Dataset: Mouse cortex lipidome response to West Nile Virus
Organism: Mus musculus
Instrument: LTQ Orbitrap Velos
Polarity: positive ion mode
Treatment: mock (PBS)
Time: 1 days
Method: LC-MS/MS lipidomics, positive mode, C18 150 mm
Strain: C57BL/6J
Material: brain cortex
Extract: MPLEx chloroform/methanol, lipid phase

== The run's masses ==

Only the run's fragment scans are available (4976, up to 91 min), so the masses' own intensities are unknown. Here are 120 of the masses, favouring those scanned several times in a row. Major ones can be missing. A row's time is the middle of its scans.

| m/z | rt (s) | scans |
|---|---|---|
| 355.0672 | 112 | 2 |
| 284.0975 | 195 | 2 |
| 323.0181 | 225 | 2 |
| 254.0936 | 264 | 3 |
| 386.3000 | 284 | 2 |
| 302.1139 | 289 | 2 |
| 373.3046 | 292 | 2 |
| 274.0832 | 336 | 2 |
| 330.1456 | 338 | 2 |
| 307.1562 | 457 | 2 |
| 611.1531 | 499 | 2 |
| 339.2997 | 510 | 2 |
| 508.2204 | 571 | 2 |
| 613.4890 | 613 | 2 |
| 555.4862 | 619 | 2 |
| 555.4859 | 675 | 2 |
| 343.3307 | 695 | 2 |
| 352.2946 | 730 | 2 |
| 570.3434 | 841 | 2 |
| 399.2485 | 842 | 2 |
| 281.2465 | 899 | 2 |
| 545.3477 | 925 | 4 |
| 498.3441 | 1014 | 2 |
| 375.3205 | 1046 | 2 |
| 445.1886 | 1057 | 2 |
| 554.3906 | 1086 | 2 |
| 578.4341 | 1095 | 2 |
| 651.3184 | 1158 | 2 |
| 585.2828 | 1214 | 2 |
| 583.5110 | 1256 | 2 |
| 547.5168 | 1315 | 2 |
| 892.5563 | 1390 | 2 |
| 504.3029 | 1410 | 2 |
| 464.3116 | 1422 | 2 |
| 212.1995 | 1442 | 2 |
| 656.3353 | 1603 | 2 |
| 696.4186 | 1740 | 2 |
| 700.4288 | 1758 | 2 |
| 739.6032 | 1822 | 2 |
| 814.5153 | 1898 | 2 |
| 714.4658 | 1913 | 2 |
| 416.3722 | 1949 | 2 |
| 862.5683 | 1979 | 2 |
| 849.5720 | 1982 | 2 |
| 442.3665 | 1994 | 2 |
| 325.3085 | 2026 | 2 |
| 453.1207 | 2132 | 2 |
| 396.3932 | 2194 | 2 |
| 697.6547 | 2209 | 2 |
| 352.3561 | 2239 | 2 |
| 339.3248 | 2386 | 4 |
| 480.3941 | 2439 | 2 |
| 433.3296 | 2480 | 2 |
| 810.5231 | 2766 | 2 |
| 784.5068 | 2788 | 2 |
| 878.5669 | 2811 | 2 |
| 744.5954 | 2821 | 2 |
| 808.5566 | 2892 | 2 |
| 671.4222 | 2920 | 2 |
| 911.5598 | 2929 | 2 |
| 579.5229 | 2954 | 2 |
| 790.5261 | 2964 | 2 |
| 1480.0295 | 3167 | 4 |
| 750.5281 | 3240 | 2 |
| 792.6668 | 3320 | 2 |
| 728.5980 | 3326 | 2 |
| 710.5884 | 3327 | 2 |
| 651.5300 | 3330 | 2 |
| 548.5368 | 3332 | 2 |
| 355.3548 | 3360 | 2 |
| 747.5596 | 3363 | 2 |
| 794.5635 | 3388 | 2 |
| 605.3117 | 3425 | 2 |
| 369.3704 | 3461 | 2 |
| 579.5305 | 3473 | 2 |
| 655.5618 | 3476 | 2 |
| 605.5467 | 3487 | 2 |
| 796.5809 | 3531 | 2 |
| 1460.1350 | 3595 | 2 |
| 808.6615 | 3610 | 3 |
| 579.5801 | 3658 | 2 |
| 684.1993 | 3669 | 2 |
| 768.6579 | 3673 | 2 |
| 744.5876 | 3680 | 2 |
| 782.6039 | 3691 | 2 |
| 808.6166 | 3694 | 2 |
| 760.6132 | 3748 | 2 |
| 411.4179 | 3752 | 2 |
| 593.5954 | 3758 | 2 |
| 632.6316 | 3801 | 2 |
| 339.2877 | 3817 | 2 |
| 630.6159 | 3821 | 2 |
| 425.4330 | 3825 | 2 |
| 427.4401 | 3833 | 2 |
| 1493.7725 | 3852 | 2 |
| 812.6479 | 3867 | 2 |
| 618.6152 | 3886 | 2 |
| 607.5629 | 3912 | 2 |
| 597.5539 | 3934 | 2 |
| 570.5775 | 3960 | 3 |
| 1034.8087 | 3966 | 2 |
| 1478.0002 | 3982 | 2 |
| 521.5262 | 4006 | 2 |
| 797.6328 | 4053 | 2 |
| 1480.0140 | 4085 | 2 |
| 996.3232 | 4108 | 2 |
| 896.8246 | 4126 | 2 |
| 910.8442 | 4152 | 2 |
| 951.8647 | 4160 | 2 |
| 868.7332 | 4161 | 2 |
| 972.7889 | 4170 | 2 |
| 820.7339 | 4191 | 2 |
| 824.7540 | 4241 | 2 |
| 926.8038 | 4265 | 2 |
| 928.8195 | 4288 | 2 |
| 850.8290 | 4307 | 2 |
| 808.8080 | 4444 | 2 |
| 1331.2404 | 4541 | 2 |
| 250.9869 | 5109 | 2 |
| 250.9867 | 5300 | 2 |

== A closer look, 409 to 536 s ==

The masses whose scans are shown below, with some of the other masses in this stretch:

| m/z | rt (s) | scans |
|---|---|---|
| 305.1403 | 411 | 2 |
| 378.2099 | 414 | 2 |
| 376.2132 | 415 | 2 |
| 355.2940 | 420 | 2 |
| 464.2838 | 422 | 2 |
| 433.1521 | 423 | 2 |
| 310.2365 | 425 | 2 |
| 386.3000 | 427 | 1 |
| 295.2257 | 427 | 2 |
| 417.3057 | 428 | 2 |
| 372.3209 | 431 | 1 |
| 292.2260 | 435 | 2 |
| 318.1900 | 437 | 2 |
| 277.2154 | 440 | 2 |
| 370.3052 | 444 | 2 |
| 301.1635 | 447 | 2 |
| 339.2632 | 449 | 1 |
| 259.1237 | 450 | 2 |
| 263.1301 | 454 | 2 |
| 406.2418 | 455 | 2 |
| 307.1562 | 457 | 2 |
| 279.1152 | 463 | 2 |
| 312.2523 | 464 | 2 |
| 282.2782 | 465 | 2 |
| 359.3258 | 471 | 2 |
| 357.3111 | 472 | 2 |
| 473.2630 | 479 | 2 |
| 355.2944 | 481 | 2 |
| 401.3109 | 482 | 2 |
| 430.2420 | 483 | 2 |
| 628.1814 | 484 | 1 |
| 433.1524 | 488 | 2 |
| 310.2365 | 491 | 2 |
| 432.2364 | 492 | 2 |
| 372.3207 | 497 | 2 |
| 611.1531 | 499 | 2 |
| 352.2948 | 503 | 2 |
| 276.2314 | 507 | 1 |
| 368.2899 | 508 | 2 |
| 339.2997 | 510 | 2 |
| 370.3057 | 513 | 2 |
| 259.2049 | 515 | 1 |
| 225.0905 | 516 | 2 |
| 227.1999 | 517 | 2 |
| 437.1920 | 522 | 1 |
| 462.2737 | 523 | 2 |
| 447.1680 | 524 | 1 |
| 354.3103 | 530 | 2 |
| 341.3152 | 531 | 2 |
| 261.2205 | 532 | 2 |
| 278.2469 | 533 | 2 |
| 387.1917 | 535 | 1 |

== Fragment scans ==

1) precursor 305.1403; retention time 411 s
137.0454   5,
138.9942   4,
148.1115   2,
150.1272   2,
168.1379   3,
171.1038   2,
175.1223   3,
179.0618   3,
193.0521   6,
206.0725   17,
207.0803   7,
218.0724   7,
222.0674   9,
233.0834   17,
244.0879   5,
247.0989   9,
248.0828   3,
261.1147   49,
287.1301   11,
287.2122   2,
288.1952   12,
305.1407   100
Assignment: Mass differences fit H2O to 287.1301. Tentative formulas, best first: C17H22ClN2O+, score 0.81. If right, neutral C17H21ClN2O, [M+H]+. Under C17H22ClN2O+: fragment formulas: 287.1301 C17H20ClN2+, 261.1147 C15H18ClN2+, 248.0828 C14H15ClNO+, 247.0989 C14H16ClN2+, 244.0879 C15H15ClN+, 233.0834 C13H14ClN2+, 222.0674 C12H13ClNO+, 218.0724 C13H13ClN+, 206.0725 C12H13ClN+, 193.0521 C10H10ClN2+, 179.0618 C11H12Cl+, 175.1223 C11H15N2+, 168.1379 C10H18NO+, 150.1272 C10H16N+, 148.1115 C10H14N+, 138.9942 C7H4ClO+. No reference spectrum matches.

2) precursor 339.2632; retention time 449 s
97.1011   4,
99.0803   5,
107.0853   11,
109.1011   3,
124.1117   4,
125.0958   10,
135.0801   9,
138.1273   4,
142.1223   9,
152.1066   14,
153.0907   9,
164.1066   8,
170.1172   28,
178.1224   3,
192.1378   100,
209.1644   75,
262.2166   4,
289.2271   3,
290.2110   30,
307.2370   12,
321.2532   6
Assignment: Likely formula C19H34N2O3 ([M+H]+, ion C19H35N2O3+).
Assigned peaks: 321.2532 C19H33N2O2+ loss of H2O | 307.2370 C18H31N2O2+ loss of CH4O | 290.2110 C18H28NO2+ | 209.1644 C12H21N2O+ loss of C7H14O2 | 192.1378 C12H18NO+ loss of C7H17NO2 | 170.1172 C9H16NO2+ loss of C10H19NO | 164.1066 C10H14NO+ loss of C9H21NO2 | 153.0907 C9H13O2+ loss of C10H22N2O | 152.1066 C9H14NO+ loss of C10H21NO2 | 142.1223 C8H16NO+ loss of C11H19NO2 | 138.1273 C9H16N+ | 135.0801 C9H11O+ | 125.0958 C8H13O+ | 124.1117 C8H14N+ | 107.0853 C8H11+ | 99.0803 C6H11O+

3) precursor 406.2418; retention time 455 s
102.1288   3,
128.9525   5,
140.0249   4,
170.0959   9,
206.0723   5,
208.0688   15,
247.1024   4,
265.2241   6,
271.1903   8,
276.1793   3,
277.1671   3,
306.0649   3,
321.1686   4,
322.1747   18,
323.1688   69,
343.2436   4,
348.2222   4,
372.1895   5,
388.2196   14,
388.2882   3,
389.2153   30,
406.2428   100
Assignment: Mass differences fit NH3 to 389.2153. Tentative formulas, best first: C19H36NO8+, score 0.78. If right, neutral C19H32O8, [M+NH4]+. Under C19H36NO8+: assigned ions: 389.2153 C19H33O8+, 323.1688 C14H27O8+, 321.1686 C18H25O5+, 276.1793 C13H26NO5+, 271.1903 C15H27O4+, 170.0959 C12H12N+. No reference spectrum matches.

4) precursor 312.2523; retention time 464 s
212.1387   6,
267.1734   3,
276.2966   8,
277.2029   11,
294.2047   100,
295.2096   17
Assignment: Composition C18H34NO3+; not identified further. Another ion of the same compound would help confirm this. Much of the strong signal is not assigned to this ion.

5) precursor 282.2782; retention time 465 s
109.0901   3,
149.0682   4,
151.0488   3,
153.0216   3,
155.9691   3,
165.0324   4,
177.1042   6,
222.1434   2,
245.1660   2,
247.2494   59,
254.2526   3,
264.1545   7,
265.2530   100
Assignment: Composition C18H36NO+; not identified further. This scan alone may not settle the call.
Assigned peaks: 265.2530 C18H33O+ loss of NH3

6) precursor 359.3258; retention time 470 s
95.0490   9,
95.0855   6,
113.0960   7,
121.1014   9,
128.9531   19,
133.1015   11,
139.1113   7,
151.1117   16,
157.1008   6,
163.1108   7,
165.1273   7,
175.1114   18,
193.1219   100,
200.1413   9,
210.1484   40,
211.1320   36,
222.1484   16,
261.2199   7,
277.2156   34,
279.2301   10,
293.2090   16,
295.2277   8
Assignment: Fragments with one fitting formula: 157.1008 C12H13+, 151.1117 C10H15O+, 133.1015 C10H13+, 121.1014 C9H13+, 113.0960 C7H13O+, 95.0855 C7H11+, 95.0490 C6H7O+. No confident formula. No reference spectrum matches.

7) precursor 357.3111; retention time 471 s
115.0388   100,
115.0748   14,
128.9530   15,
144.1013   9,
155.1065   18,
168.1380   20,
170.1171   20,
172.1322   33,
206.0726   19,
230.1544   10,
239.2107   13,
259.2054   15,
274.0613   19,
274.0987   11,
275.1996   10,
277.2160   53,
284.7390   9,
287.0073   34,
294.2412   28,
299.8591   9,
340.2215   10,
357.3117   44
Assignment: Fragments with one fitting formula: 168.1380 C10H18NO+, 155.1065 C9H15O2+, 115.0388 C5H7O3+. No confident formula. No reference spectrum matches.

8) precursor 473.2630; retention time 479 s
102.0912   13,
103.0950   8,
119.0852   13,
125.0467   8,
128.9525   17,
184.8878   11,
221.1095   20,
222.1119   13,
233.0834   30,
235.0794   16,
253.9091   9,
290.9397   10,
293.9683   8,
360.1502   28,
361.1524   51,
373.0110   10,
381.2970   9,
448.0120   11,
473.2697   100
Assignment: Fragments with one fitting formula: 119.0852 C9H11+, 102.0912 C5H12NO+. No confident formula. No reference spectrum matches.

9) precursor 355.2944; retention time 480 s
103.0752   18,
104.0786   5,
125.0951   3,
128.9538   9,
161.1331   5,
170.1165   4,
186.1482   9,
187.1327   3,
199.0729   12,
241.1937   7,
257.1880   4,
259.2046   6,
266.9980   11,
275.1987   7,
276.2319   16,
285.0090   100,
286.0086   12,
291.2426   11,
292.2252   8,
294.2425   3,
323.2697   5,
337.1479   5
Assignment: Reads as siloxane background ion.

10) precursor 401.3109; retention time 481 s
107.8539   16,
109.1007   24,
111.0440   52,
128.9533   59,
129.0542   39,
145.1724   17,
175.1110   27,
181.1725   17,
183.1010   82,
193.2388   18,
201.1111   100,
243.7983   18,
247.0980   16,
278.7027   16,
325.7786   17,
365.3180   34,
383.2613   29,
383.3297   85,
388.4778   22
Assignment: Fragments with one fitting formula: 111.0440 C6H7O2+, 109.1007 C8H13+. No confident formula. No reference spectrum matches.

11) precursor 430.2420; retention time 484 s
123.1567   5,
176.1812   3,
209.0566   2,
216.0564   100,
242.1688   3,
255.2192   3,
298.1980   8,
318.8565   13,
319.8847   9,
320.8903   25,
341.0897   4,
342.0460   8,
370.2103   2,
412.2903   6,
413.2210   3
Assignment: Composition C21H36NO8+; not identified further. This scan alone may not settle the call.

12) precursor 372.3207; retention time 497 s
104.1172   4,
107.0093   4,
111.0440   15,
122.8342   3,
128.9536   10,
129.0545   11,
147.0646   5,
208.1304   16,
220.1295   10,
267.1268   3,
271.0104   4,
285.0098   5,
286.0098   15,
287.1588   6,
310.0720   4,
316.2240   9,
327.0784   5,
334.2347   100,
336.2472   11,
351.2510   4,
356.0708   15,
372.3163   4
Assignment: Fragments with one fitting formula: 129.0545 C6H9O3+, 111.0440 C6H7O2+. No confident formula. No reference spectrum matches.

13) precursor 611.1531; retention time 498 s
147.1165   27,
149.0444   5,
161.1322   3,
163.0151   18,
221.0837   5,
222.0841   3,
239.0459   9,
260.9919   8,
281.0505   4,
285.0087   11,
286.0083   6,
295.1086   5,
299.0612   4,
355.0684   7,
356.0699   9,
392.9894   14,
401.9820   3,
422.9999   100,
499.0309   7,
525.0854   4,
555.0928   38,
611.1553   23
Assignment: Mass differences fit C4H8 to 555.0928. Fragments with one fitting formula: 147.1165 C11H15+. No confident formula. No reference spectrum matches.

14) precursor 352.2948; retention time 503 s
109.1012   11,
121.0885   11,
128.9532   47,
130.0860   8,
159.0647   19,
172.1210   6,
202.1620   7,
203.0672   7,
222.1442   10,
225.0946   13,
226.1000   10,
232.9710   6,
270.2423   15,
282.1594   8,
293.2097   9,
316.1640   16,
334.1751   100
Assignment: Fragments with one fitting formula: 130.0860 C6H12NO2+, 109.1012 C8H13+. No confident formula. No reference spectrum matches.

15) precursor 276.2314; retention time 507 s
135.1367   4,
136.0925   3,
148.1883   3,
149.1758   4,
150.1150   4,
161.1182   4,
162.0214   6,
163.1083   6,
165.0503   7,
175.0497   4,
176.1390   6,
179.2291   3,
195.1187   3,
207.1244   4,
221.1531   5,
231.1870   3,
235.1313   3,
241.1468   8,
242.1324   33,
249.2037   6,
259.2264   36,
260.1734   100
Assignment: Composition C18H30NO+; not identified further. This scan alone may not settle the call. Much of the strong signal is not assigned to this ion.

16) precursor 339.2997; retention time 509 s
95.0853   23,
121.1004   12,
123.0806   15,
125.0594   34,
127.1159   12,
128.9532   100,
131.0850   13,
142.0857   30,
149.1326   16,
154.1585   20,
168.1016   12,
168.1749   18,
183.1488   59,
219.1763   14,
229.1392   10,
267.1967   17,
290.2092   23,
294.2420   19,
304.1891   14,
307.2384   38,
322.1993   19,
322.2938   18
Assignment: Best ion formula, uncertain: C20H39N2O2+. This scan alone may not settle the call.

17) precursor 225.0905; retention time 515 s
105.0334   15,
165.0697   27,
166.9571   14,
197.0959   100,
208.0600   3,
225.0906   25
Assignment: [M+H-H2O]+ of C15H14O3; best candidate, uncertain: methyl 2-hydroxy-2,2-diphenylacetate, COC(=O)C(O)(c1ccccc1)c1ccccc1.
Assigned peaks: 225.0906 C15H13O2+ (precursor) | 197.0959 C14H13O+ loss of CO | 165.0697 C13H9+ loss of C2H4O2 | 105.0334 C7H5O+ loss of C8H8O
Candidates for C15H14O3 [M+H-H2O]+, with the chance of each: methyl 2-hydroxy-2,2-diphenylacetate, COC(=O)C(O)(c1ccccc1)c1ccccc1, p=68% | other, p=32%

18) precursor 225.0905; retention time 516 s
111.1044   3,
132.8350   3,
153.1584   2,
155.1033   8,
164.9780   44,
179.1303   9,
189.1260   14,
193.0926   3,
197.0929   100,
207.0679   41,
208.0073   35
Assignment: Composition C15H13O2+; not identified further. This scan alone may not settle the call. Much of the strong signal is not assigned to this ion.

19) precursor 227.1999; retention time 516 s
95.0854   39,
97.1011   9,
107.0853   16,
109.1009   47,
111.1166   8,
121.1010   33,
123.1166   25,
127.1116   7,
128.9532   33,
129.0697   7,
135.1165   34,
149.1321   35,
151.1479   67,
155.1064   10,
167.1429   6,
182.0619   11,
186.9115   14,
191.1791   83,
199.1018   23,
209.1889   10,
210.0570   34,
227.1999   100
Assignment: Likely formula C14H26O2 ([M+H]+, ion C14H27O2+).
Assigned peaks: 227.1999 C14H27O2+ (precursor) | 209.1889 C14H25O+ loss of H2O | 191.1791 C14H23+ loss of 2 H2O | 167.1429 C11H19O+ loss of C3H8O | 155.1064 C9H15O2+ loss of C5H12 | 151.1479 C11H19+ loss of C3H8O2 | 149.1321 C11H17+ | 127.1116 C8H15O+ loss of C6H12O | 123.1166 C9H15+ loss of C5H12O2 | 121.1010 C9H13+ | 111.1166 C8H15+ loss of C6H12O2 | 109.1009 C8H13+ loss of C6H14O2 | 107.0853 C8H11+ | 97.1011 C7H13+ loss of C7H14O2 | 95.0854 C7H11+ loss of C7H16O2

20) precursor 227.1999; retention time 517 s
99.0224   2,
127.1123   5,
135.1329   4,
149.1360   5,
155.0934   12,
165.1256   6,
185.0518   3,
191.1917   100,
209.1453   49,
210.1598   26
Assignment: Composition C14H27O2+; not identified further. This scan alone may not settle the call. Much of the strong signal is not assigned to this ion.

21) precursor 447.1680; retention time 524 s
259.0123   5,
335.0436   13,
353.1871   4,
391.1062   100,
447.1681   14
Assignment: Mass differences fit C4H8 to 391.1062. Tentative formulas, best first: C20H33O7P2+, score 0.50. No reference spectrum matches.

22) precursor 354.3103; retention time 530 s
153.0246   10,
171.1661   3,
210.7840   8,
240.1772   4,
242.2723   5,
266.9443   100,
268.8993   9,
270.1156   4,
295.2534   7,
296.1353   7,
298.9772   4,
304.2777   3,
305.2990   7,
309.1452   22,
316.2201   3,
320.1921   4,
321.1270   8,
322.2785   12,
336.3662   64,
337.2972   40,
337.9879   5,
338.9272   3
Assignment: Reads as siloxane background ion. This scan alone may not settle the call.

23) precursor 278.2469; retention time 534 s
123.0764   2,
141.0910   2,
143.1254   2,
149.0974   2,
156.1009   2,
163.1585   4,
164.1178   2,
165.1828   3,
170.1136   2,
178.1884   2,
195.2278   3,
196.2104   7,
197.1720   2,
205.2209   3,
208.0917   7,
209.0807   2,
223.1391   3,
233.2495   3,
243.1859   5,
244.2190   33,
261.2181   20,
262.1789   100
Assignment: Composition C18H32NO+; not identified further. This scan alone may not settle the call. Much of the strong signal is not assigned to this ion.

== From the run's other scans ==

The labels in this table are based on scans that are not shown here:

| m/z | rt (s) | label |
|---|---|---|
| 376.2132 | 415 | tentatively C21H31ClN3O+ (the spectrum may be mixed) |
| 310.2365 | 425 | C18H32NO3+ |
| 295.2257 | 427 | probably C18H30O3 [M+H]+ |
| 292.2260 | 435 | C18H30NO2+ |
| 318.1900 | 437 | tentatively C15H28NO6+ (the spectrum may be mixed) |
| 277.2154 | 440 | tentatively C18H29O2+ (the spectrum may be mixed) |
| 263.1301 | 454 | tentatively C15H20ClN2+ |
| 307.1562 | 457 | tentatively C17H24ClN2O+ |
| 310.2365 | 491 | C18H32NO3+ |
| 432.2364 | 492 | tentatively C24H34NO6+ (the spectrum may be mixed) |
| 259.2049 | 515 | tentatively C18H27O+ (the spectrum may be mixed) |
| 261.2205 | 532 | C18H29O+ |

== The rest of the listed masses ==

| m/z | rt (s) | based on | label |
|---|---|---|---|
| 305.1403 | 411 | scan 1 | unknown |
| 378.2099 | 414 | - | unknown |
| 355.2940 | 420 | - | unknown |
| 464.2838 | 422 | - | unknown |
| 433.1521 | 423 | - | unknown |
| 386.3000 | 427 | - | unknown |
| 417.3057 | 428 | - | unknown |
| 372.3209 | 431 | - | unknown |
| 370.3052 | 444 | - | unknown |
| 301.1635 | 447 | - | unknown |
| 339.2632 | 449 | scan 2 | probably C19H34N2O3 [M+H]+ |
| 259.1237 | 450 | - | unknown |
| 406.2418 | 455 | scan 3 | unknown |
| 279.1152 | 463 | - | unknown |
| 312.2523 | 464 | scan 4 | probably C18H34NO3+ (the spectrum may be mixed) |
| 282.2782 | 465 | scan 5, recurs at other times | probably C18H36NO+ (perhaps background, or a peak's tail) |
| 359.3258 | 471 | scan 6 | unknown |
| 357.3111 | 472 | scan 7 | unknown |
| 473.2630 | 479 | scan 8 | unknown |
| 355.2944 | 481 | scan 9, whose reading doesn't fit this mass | unknown |
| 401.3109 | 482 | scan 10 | unknown |
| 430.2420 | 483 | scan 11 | probably C21H36NO8+ |
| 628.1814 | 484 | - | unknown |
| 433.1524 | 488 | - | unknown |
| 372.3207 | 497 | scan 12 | unknown |
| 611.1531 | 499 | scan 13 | unknown |
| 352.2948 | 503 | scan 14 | unknown |
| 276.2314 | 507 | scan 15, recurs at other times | probably C18H30NO+ (the spectrum may be mixed) (perhaps background, or a peak's tail) |
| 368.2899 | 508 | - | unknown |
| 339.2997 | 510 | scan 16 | tentatively C20H39N2O2+ |
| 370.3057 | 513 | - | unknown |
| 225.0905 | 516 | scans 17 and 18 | tentatively methyl 2-hydroxy-2,2-diphenylacetate, C15H14O3 [M+H-H2O]+ |
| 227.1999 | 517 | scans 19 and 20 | probably C14H26O2 [M+H]+ |
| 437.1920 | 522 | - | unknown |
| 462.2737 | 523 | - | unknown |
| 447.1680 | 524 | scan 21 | unknown |
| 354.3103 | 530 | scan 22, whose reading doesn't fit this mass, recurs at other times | unknown (perhaps background, or a peak's tail) |
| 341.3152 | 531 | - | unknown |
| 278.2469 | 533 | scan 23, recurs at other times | probably C18H32NO+ (the spectrum may be mixed) (perhaps background, or a peak's tail) |
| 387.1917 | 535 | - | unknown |